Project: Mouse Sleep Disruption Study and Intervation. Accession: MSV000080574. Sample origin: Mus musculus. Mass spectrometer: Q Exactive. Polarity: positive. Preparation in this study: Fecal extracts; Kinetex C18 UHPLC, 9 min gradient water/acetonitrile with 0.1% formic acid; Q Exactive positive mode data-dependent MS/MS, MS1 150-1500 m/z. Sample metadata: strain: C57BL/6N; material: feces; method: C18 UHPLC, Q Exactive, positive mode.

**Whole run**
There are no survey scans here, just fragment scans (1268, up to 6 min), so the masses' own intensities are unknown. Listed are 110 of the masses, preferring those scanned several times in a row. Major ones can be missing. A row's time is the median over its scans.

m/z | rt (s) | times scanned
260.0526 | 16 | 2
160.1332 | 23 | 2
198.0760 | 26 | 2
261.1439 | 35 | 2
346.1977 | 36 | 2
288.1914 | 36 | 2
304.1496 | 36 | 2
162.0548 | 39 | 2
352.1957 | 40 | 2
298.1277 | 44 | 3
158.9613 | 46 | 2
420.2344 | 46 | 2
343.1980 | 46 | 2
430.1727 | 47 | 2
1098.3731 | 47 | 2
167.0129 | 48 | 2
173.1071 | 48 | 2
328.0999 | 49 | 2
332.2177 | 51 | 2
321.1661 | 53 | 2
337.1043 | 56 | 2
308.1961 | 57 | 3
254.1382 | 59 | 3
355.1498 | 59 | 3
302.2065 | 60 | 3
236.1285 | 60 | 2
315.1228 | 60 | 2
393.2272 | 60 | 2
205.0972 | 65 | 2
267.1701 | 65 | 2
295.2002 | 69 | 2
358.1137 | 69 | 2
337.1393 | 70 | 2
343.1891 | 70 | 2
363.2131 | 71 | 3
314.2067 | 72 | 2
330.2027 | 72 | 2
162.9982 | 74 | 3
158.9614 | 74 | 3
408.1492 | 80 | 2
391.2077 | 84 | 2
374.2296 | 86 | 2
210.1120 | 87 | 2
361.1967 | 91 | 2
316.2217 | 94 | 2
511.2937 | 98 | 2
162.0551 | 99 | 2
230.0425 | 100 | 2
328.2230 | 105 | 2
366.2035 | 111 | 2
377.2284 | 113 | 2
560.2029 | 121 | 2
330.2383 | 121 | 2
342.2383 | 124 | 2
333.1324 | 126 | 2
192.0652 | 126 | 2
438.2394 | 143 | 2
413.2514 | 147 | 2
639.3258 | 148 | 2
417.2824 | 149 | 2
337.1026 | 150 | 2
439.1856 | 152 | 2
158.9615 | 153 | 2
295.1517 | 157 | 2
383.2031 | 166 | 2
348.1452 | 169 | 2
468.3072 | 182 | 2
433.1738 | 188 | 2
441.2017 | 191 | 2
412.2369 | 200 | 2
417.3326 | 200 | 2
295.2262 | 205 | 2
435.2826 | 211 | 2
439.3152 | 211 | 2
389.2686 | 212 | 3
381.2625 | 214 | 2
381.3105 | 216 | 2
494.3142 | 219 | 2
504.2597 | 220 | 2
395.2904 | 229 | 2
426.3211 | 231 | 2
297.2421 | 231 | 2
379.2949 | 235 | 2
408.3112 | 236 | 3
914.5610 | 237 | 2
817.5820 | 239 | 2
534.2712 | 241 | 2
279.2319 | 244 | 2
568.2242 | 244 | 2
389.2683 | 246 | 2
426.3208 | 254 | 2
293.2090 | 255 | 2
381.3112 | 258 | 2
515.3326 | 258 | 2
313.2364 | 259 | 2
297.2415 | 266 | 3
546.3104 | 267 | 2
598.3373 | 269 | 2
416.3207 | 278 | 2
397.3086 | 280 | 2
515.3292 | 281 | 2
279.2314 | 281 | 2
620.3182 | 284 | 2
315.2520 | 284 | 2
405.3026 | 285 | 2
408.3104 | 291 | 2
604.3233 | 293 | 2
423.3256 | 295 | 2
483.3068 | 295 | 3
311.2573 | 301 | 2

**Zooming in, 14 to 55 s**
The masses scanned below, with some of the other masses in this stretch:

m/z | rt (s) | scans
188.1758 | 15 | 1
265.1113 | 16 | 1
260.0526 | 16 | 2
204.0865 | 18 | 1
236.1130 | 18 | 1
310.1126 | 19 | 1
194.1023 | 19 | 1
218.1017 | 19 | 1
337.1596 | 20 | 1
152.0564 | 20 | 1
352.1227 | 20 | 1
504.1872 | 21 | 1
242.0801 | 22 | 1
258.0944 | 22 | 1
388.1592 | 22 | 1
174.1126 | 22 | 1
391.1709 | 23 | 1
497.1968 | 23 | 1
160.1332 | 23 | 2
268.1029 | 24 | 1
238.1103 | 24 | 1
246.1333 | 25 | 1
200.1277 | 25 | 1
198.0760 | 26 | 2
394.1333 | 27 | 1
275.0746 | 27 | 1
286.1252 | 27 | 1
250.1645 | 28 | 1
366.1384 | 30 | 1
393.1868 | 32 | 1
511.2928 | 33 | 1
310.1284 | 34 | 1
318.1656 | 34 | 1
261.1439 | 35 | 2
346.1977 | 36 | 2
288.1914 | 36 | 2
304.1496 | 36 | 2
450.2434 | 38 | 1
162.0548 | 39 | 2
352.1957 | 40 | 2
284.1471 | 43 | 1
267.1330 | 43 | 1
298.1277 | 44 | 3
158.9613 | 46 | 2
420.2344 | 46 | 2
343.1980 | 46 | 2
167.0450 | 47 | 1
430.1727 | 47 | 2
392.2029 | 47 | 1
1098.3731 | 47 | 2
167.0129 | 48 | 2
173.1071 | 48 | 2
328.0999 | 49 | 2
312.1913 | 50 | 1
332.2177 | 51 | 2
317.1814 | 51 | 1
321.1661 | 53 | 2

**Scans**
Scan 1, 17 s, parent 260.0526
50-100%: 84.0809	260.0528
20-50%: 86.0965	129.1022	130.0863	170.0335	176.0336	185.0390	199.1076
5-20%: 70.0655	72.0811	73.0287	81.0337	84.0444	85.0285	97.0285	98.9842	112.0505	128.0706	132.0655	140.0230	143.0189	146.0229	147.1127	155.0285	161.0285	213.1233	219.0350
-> C8H15KNO6+; most likely C8H15NO6 as [M+K]+. No structure assigned. Likely class: Organooxygen compounds. This ion alone may not settle the call.
Fragment ions: 70.0655 C4H8N+; 72.0811 C4H10N+; 73.0287 C3H5O2+; 81.0337 C5H5O+; 84.0444 C4H6NO+; 84.0809 C5H10N+; 85.0285 C4H5O2+; 86.0965 C5H12N+; 97.0285 C5H5O2+; 98.9842 C2H4KO2+; 128.0706 C6H10NO2+; 130.0863 C6H12NO2+; 132.0655 C5H10NO3+; 260.0528 C8H15KNO6+ (precursor)

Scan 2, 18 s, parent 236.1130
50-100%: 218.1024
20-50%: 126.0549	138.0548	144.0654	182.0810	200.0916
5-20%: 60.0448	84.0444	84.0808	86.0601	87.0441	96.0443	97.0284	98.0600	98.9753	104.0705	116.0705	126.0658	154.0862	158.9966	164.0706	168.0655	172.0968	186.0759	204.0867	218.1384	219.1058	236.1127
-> C9H18NO6+; most likely C9H17NO6 as [M+H]+. No structure assigned. Likely class: Organooxygen compounds.
Fragment ions: 60.0448 C2H6NO+; 84.0444 C4H6NO+; 84.0808 C5H10N+; 86.0601 C4H8NO+; 87.0441 C4H7O2+; 96.0443 C5H6NO+; 97.0284 C5H5O2+; 98.0600 C5H8NO+; 104.0705 C4H10NO2+; 116.0705 C5H10NO2+; 126.0549 C6H8NO2+; 138.0548 C7H8NO2+; 144.0654 C6H10NO3+ (loss of C3H8O3); 154.0862 C8H12NO2+; 164.0706 C9H10NO2+; 168.0655 C8H10NO3+; 172.0968 C8H14NO3+ (loss of CH2O2 + H2O); 182.0810 C9H12NO3+ (loss of 3 H2O); 186.0759 C8H12NO4+; 200.0916 C9H14NO4+ (loss of 2 H2O); 204.0867 C8H14NO5+ (loss of CH4O); 218.1024 C9H16NO5+ (loss of H2O); 236.1127 C9H18NO6+ (precursor)

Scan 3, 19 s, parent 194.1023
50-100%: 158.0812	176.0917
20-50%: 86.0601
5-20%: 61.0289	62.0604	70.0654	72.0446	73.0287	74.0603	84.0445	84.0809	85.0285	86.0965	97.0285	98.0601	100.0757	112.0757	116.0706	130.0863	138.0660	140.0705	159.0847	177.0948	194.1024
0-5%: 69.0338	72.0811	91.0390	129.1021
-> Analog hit: Kanosamine | NC(C(O)C=O)C(O)C(O)CO | [M+H]+ | delta +14.0157 | +CH2. So [M+H]+ of C7H15NO5. The formula is firmer than the structure.
Fragment ions: 61.0289 C2H5O2+; 69.0338 C4H5O+; 70.0654 C4H8N+; 72.0446 C3H6NO+; 73.0287 C3H5O2+; 74.0603 C3H8NO+; 84.0445 C4H6NO+; 84.0809 C5H10N+; 85.0285 C4H5O2+; 86.0601 C4H8NO+; 97.0285 C5H5O2+; 98.0601 C5H8NO+; 100.0757 C5H10NO+ (loss of C2H6O4); 112.0757 C6H10NO+; 116.0706 C5H10NO2+ (loss of C2H6O3); 130.0863 C6H12NO2+ (loss of CH2O2 + H2O); 140.0705 C7H10NO2+ (loss of 3 H2O); 158.0812 C7H12NO3+ (loss of 2 H2O); 176.0917 C7H14NO4+ (loss of H2O); 194.1024 C7H16NO5+ (precursor)

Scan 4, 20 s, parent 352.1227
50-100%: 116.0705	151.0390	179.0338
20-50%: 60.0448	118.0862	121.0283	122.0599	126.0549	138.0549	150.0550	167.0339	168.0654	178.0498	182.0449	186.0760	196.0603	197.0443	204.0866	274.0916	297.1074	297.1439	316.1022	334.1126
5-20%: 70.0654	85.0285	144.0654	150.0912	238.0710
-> C13H22NO10+; most likely C13H21NO10 as [M+H]+. No structure assigned.
Possible structures for C13H21NO10 [M+H]+ (probability): N-Acetyl-9-O-acetylneuraminic acid, CC(=O)NC1C(O)CC(O)(C(=O)O)OC1C(O)C(O)COC(C)=O: 23%; 7-O-Acetyl-N-acetylneuraminic acid, CC(=O)NC1C(O)CC(O)(C(=O)O)OC1C(OC(C)=O)C(O)CO: 7%; CC(=O)NC1C(OC(C)=O)CC(O)(C(=O)O)OC1C(O)C(O)CO: 5%; none of these: 65%
Fragment ions: 60.0448 C2H6NO+; 70.0654 C4H8N+; 85.0285 C4H5O2+; 116.0705 C5H10NO2+; 118.0862 C5H12NO2+; 121.0283 C7H5O2+; 122.0599 C7H8NO+; 126.0549 C6H8NO2+; 138.0549 C7H8NO2+; 144.0654 C6H10NO3+; 150.0550 C8H8NO2+; 150.0912 C9H12NO+; 151.0390 C8H7O3+; 167.0339 C8H7O4+; 168.0654 C8H10NO3+; 178.0498 C9H8NO3+; 179.0338 C9H7O4+; 182.0449 C8H8NO4+; 186.0760 C8H12NO4+; 204.0866 C8H14NO5+; 238.0710 C11H12NO5+; 274.0916 C11H16NO7+ (loss of C2H6O3); 316.1022 C13H18NO8+ (loss of 2 H2O); 334.1126 C13H20NO9+ (loss of H2O)

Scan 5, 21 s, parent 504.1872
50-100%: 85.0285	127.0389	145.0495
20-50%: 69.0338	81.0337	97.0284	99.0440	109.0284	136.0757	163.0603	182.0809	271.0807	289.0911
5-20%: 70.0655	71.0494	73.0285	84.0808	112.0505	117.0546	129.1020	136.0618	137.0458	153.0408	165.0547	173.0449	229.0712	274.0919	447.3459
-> The ion is C18H34NO15+.
Fragment ions: 69.0338 C4H5O+; 71.0494 C4H7O+; 73.0285 C3H5O2+; 81.0337 C5H5O+; 85.0285 C4H5O2+; 97.0284 C5H5O2+; 99.0440 C5H7O2+; 109.0284 C6H5O2+; 117.0546 C5H9O3+; 127.0389 C6H7O3+; 145.0495 C6H9O4+; 163.0603 C6H11O5+; 165.0547 C9H9O3+; 173.0449 C7H9O5+; 182.0809 C9H12NO3+; 229.0712 C10H13O6+; 271.0807 C12H15O7+; 274.0919 C11H16NO7+

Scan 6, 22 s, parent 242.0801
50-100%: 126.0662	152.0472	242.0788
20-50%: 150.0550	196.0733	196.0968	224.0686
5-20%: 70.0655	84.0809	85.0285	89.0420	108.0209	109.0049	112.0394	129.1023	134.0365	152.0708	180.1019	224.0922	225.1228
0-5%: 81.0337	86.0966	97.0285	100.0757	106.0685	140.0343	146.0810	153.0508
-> Low-mass fragments fit 152.0708 C8H10NO2+, 112.0394 C5H6NO2+, 85.0285 C4H5O2+, 84.0809 C5H10N+, 70.0655 C4H8N+.

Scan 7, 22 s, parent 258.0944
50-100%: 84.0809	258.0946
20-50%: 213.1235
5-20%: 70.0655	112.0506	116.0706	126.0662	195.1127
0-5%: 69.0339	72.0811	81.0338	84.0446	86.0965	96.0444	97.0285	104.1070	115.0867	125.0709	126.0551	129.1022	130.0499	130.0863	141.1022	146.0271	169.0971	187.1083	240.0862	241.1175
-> Comes out with scan 2, and the two masses fit one molecule, C9H17NO6, as [M+H]+ there and [M+Na]+ here. [M+Na]+ of C9H17NO6; a weak lead is Methyl 2-acetamido-2-deoxy-glucopyranoside, COC1OC(CO)C(O)C(O)C1NC(C)=O or something close to it. Likely class: Organooxygen compounds. This ion alone may not settle the call.
Fragment ions: 70.0655 C4H8N+; 72.0811 C4H10N+; 84.0446 C4H6NO+; 84.0809 C5H10N+; 86.0965 C5H12N+; 97.0285 C5H5O2+; 104.1070 C5H14NO+; 116.0706 C5H10NO2+; 126.0551 C6H8NO2+; 258.0946 C9H17NNaO6+ (precursor)

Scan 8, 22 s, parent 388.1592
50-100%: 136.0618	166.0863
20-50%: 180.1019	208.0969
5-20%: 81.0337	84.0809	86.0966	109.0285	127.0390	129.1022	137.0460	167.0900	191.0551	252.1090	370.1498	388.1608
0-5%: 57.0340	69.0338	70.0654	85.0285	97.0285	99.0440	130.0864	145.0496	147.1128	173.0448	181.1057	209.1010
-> The ion is C17H26NO9+.
Fragment ions: 70.0654 C4H8N+; 81.0337 C5H5O+; 84.0809 C5H10N+; 85.0285 C4H5O2+; 86.0966 C5H12N+; 109.0285 C6H5O2+; 127.0390 C6H7O3+; 166.0863 C9H12NO2+; 173.0448 C7H9O5+; 180.1019 C10H14NO2+; 191.0551 C7H11O6+; 208.0969 C11H14NO3+; 252.1090 C9H18NO7+; 370.1498 C17H24NO8+ (loss of H2O); 388.1608 C17H26NO9+ (precursor)

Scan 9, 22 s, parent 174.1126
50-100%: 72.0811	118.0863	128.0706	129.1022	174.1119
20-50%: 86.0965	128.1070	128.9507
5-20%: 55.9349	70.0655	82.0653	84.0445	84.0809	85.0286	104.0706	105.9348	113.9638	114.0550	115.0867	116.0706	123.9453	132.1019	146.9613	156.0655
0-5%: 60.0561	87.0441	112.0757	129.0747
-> C8H16NO3+; most likely C8H15NO3 as [M+H]+. No structure assigned. Likely class: Carboxylic acids and derivatives.
Fragment ions: 70.0655 C4H8N+; 72.0811 C4H10N+; 82.0653 C5H8N+ (loss of C3H8O3); 84.0445 C4H6NO+ (loss of C4H10O2); 84.0809 C5H10N+ (loss of C3H6O3); 85.0286 C4H5O2+ (loss of C4H11NO); 86.0965 C5H12N+ (loss of C3H4O3); 87.0441 C4H7O2+ (loss of C4H9NO); 104.0706 C4H10NO2+ (loss of C4H6O); 112.0757 C6H10NO+ (loss of C2H6O2); 114.0550 C5H8NO2+ (loss of C3H8O); 116.0706 C5H10NO2+ (loss of C3H6O); 118.0863 C5H12NO2+ (loss of C3H4O); 128.0706 C6H10NO2+ (loss of C2H6O); 128.1070 C7H14NO+ (loss of CH2O2); 132.1019 C6H14NO2+ (loss of C2H2O); 174.1119 C8H16NO3+ (precursor)

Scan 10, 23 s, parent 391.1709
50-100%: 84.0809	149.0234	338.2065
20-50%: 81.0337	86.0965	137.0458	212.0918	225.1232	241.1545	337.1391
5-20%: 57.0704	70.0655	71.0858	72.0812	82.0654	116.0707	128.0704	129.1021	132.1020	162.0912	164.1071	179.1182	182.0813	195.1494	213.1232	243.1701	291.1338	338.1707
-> Losses from the precursor: 3 H2O to 337.1391. Low-mass fragments fit 116.0707 C5H10NO2+, 86.0965 C5H12N+, 84.0809 C5H10N+, 82.0654 C5H8N+, 81.0337 C5H5O+, 72.0812 C4H10N+, 71.0858 C5H11+, 70.0655 C4H8N+, 57.0704 C4H9+.

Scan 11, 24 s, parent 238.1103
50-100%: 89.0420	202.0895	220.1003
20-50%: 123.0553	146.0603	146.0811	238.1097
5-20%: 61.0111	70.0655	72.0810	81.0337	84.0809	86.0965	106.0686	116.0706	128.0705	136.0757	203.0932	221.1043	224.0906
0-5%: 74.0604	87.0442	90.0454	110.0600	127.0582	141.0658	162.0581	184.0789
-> C9H20NO4S+; most likely C9H19NO4S as [M+H]+. No structure assigned. Likely class: Organooxygen compounds.
Possible structures for C9H19NO4S [M+H]+ (probability): CSCCCNCC(=O)C(O)C(O)CO (in silico): 19%; none of these: 81%
Fragment ions: 61.0111 C2H5S+; 70.0655 C4H8N+; 72.0810 C4H10N+; 81.0337 C5H5O+; 84.0809 C5H10N+; 86.0965 C5H12N+; 89.0420 C4H9S+; 106.0686 C4H12NS+; 110.0600 C6H8NO+; 116.0706 C5H10NO2+; 128.0705 C6H10NO2+; 136.0757 C8H10NO+; 146.0811 C6H12NO3+ (loss of C3H8OS); 184.0789 C9H14NOS+ (loss of 3 H2O); 202.0895 C9H16NO2S+ (loss of 2 H2O); 220.1003 C9H18NO3S+ (loss of H2O); 238.1097 C9H20NO4S+ (precursor)

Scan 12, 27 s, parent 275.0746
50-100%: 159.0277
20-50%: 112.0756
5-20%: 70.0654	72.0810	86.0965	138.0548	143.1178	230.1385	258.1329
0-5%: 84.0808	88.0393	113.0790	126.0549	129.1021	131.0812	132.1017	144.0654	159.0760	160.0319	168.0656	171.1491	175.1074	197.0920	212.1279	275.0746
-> C10H12N4NaO4+; most likely C10H12N4O4 as [M+Na]+. No structure assigned.
Possible structures for C10H12N4O4 [M+Na]+ (probability): Deoxyinosine, O=c1[nH]cnc2c1ncn2C1CC(O)C(CO)O1: 28%; none of these: 72%
Fragment ions: 70.0654 C4H8N+; 72.0810 C4H10N+; 112.0756 C6H10NO+; 126.0549 C6H8NO2+; 138.0548 C7H8NO2+; 159.0277 C5H4N4NaO+; 275.0746 C10H12N4NaO4+ (precursor)

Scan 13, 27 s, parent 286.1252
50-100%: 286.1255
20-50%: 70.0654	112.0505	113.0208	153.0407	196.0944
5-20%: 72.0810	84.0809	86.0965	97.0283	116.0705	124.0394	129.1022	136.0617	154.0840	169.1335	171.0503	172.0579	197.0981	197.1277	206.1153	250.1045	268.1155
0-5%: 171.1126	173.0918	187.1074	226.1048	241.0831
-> The ion is C11H21NNaO6+. This ion alone may not settle the call.
Fragment ions: 70.0654 C4H8N+; 72.0810 C4H10N+; 84.0809 C5H10N+; 86.0965 C5H12N+; 97.0283 C5H5O2+; 113.0208 C3H6NaO3+; 116.0705 C5H10NO2+; 124.0394 C6H6NO2+; 154.0840 C6H13NNaO2+; 172.0579 C5H11NNaO4+; 196.0944 C8H15NNaO3+ (loss of C3H6O3); 206.1153 C10H17NNaO2+ (loss of CH4O4); 226.1048 C9H17NNaO4+ (loss of C2H4O2); 268.1155 C11H19NNaO5+ (loss of H2O); 286.1255 C11H21NNaO6+ (precursor)

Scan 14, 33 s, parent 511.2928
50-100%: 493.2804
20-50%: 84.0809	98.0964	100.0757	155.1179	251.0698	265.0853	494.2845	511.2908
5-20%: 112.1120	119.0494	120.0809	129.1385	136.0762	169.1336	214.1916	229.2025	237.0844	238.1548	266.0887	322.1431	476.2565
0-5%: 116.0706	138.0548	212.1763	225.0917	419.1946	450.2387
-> C28H39N4O5+; most likely C28H38N4O5 as [M+H]+. No structure assigned.
Fragment ions: 84.0809 C5H10N+; 98.0964 C6H12N+; 100.0757 C5H10NO+; 112.1120 C7H14N+; 119.0494 C8H7O+; 120.0809 C8H10N+; 129.1385 C7H17N2+; 136.0762 C8H10NO+; 155.1179 C8H15N2O+; 169.1336 C9H17N2O+; 212.1763 C11H22N3O+; 214.1916 C11H24N3O+; 229.2025 C11H25N4O+; 238.1548 C12H20N3O2+; 251.0698 C16H11O3+; 265.0853 C17H13O3+; 322.1431 C20H20NO3+; 476.2565 C28H34N3O4+ (loss of H2O + NH3); 493.2804 C28H37N4O4+ (loss of H2O); 511.2908 C28H39N4O5+ (precursor)

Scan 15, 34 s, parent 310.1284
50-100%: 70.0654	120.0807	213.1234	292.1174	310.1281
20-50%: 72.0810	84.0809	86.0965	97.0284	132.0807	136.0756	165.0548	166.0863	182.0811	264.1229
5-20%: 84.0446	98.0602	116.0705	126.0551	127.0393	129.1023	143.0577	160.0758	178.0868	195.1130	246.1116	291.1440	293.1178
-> Best ion formula, uncertain: C15H20NO6+.
Fragment ions: 70.0654 C4H8N+; 72.0810 C4H10N+; 84.0446 C4H6NO+; 84.0809 C5H10N+; 86.0965 C5H12N+; 97.0284 C5H5O2+; 98.0602 C5H8NO+; 116.0705 C5H10NO2+; 120.0807 C8H10N+; 126.0551 C6H8NO2+; 127.0393 C6H7O3+; 132.0807 C9H10N+; 136.0756 C8H10NO+; 160.0758 C10H10NO+; 165.0548 C9H9O3+; 166.0863 C9H12NO2+; 178.0868 C10H12NO2+; 182.0811 C9H12NO3+; 246.1116 C14H16NO3+ (loss of CH2O2 + H2O); 264.1229 C14H18NO4+ (loss of CH2O2); 292.1174 C15H18NO5+ (loss of H2O); 310.1281 C15H20NO6+ (precursor)

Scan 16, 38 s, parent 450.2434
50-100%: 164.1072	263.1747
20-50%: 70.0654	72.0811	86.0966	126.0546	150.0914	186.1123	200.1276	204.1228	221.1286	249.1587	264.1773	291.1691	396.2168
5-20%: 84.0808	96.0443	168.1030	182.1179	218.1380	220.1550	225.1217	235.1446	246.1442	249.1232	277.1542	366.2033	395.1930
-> Low-mass fragments fit 164.1072 C10H14NO+, 86.0966 C5H12N+, 84.0808 C5H10N+, 72.0811 C4H10N+, 70.0654 C4H8N+.

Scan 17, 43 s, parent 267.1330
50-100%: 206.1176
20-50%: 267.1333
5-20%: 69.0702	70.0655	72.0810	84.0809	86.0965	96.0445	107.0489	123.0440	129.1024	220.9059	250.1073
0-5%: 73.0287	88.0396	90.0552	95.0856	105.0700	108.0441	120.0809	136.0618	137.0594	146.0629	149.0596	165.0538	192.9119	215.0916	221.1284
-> The ion is C13H19N2O4+.
Fragment ions: 69.0702 C5H9+; 70.0655 C4H8N+; 72.0810 C4H10N+; 84.0809 C5H10N+; 86.0965 C5H12N+; 96.0445 C5H6NO+; 107.0489 C7H7O+; 123.0440 C7H7O2+; 129.1024 C6H13N2O+; 206.1176 C12H16NO2+ (loss of CH3NO2); 250.1073 C13H16NO4+ (loss of NH3); 267.1333 C13H19N2O4+ (precursor)

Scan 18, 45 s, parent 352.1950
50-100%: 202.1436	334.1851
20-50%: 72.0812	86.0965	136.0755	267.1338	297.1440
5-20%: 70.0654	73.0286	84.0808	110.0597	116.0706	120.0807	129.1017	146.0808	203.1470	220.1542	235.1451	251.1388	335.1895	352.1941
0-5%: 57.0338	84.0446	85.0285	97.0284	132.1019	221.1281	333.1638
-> C15H30NO8+; most likely C15H29NO8 as [M+H]+. No structure assigned.
Fragment ions: 70.0654 C4H8N+; 72.0812 C4H10N+; 73.0286 C3H5O2+; 84.0446 C4H6NO+; 84.0808 C5H10N+; 86.0965 C5H12N+; 97.0284 C5H5O2+; 110.0597 C6H8NO+; 116.0706 C5H10NO2+; 120.0807 C8H10N+; 132.1019 C6H14NO2+; 136.0755 C8H10NO+; 146.0808 C6H12NO3+; 202.1436 C10H20NO3+; 220.1542 C10H22NO4+; 334.1851 C15H28NO7+ (loss of H2O); 352.1941 C15H30NO8+ (precursor)

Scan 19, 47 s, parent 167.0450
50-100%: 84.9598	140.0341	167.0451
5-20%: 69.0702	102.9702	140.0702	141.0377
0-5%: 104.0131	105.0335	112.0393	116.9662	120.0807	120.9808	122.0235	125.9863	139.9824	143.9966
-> C7H7N2O3+; most likely C7H6N2O3 as [M+H]+. No structure assigned.
Possible structures for C7H6N2O3 [M+H]+ (probability): 6-carbamoylpyridine-2-carboxylic acid, NC(=O)c1cccc(C(=O)O)n1: 12%; 2-carbamoylpyridine-4-carboxylic acid, NC(=O)c1cc(C(=O)O)ccn1: 8%; none of these: 80%
Fragment ions: 140.0341 C6H6NO3+ (loss of HCN); 167.0451 C7H7N2O3+ (precursor)

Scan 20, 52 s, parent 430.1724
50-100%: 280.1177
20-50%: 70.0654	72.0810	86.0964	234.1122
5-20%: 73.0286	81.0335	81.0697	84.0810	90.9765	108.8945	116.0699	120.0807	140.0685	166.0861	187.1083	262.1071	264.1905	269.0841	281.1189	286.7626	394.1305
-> C19H28NO10+; most likely C19H27NO10 as [M+H]+. No structure assigned.
Fragment ions: 70.0654 C4H8N+; 72.0810 C4H10N+; 73.0286 C3H5O2+; 81.0335 C5H5O+; 81.0697 C6H9+; 84.0810 C5H10N+; 86.0964 C5H12N+; 116.0699 C5H10NO2+; 120.0807 C8H10N+; 166.0861 C9H12NO2+; 234.1122 C13H16NO3+; 262.1071 C14H16NO4+; 280.1177 C14H18NO5+

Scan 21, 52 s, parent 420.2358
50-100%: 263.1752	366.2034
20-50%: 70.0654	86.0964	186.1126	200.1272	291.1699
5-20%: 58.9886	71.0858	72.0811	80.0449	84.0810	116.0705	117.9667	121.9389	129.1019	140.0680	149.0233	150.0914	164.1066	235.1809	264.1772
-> Losses from the precursor: 3 H2O to 366.2034. Low-mass fragments fit 116.0705 C5H10NO2+, 86.0964 C5H12N+, 84.0810 C5H10N+, 72.0811 C4H10N+, 71.0858 C5H11+, 70.0654 C4H8N+.

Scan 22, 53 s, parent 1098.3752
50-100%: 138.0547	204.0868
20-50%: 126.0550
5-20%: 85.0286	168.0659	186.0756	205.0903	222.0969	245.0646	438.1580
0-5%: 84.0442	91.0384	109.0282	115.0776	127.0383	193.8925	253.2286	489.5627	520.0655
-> Low-mass fragments fit 168.0659 C8H10NO3+, 85.0286 C4H5O2+.

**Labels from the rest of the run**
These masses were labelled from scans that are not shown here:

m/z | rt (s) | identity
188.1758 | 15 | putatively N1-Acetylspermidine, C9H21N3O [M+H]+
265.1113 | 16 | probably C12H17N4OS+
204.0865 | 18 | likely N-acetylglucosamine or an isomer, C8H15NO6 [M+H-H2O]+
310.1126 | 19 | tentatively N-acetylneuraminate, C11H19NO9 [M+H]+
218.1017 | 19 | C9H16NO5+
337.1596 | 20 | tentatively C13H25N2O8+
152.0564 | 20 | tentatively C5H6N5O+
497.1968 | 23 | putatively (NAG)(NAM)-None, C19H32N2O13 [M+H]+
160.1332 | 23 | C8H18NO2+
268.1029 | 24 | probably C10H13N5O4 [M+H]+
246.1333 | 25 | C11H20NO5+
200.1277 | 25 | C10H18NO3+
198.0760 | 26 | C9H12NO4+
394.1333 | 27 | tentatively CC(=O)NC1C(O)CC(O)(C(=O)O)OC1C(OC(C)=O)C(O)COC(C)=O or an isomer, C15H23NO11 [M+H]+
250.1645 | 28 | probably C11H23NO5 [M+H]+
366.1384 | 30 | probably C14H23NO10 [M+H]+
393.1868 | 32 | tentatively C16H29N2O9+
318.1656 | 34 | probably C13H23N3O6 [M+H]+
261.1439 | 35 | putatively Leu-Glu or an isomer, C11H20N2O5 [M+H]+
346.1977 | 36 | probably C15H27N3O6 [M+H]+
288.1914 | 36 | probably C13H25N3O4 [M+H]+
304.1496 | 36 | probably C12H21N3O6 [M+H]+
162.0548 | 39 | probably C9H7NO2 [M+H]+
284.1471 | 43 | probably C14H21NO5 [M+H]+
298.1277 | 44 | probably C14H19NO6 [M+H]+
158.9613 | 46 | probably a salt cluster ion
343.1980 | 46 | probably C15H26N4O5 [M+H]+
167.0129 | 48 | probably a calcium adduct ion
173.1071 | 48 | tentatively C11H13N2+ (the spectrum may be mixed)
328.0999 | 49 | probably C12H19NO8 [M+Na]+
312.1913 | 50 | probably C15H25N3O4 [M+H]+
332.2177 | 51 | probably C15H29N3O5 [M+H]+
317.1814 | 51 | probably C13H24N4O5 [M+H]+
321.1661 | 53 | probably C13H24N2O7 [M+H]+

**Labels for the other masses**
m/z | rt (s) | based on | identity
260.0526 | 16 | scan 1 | probably C8H15NO6 [M+K]+
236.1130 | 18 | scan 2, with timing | probably [M+H]+ of the molecule that gives 258.0944 (tentatively Methyl 2-acetamido-2-deoxy-glucopyranoside or an isomer)
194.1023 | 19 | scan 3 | probably C7H15NO5 [M+H]+
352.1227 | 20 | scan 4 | probably C13H21NO10 [M+H]+
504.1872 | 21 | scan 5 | C18H34NO15+
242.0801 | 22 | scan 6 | no label
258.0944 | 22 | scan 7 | tentatively Methyl 2-acetamido-2-deoxy-glucopyranoside or an isomer, C9H17NO6 [M+Na]+
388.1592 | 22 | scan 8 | C17H26NO9+
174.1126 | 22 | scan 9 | probably C8H15NO3 [M+H]+
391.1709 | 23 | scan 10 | no label
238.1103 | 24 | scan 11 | probably C9H19NO4S [M+H]+
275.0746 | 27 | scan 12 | probably C10H12N4O4 [M+Na]+
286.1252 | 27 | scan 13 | probably C11H21NNaO6+
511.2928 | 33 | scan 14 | probably C28H38N4O5 [M+H]+
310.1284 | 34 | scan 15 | tentatively C15H20NO6+
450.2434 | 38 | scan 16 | no label
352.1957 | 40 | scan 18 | probably C15H29NO8 [M+H]+
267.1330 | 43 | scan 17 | C13H19N2O4+
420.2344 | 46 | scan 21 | no label
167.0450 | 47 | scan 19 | probably C7H6N2O3 [M+H]+
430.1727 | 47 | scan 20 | probably C19H27NO10 [M+H]+
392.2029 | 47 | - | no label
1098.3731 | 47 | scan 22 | no label

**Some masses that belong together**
- At 22 s, 2 masses probably come from one molecule, tentatively Methyl 2-acetamido-2-deoxy-glucopyranoside or an isomer (C9H17NO6): 258.0944 [M+Na]+ and 236.1130 [M+H]+.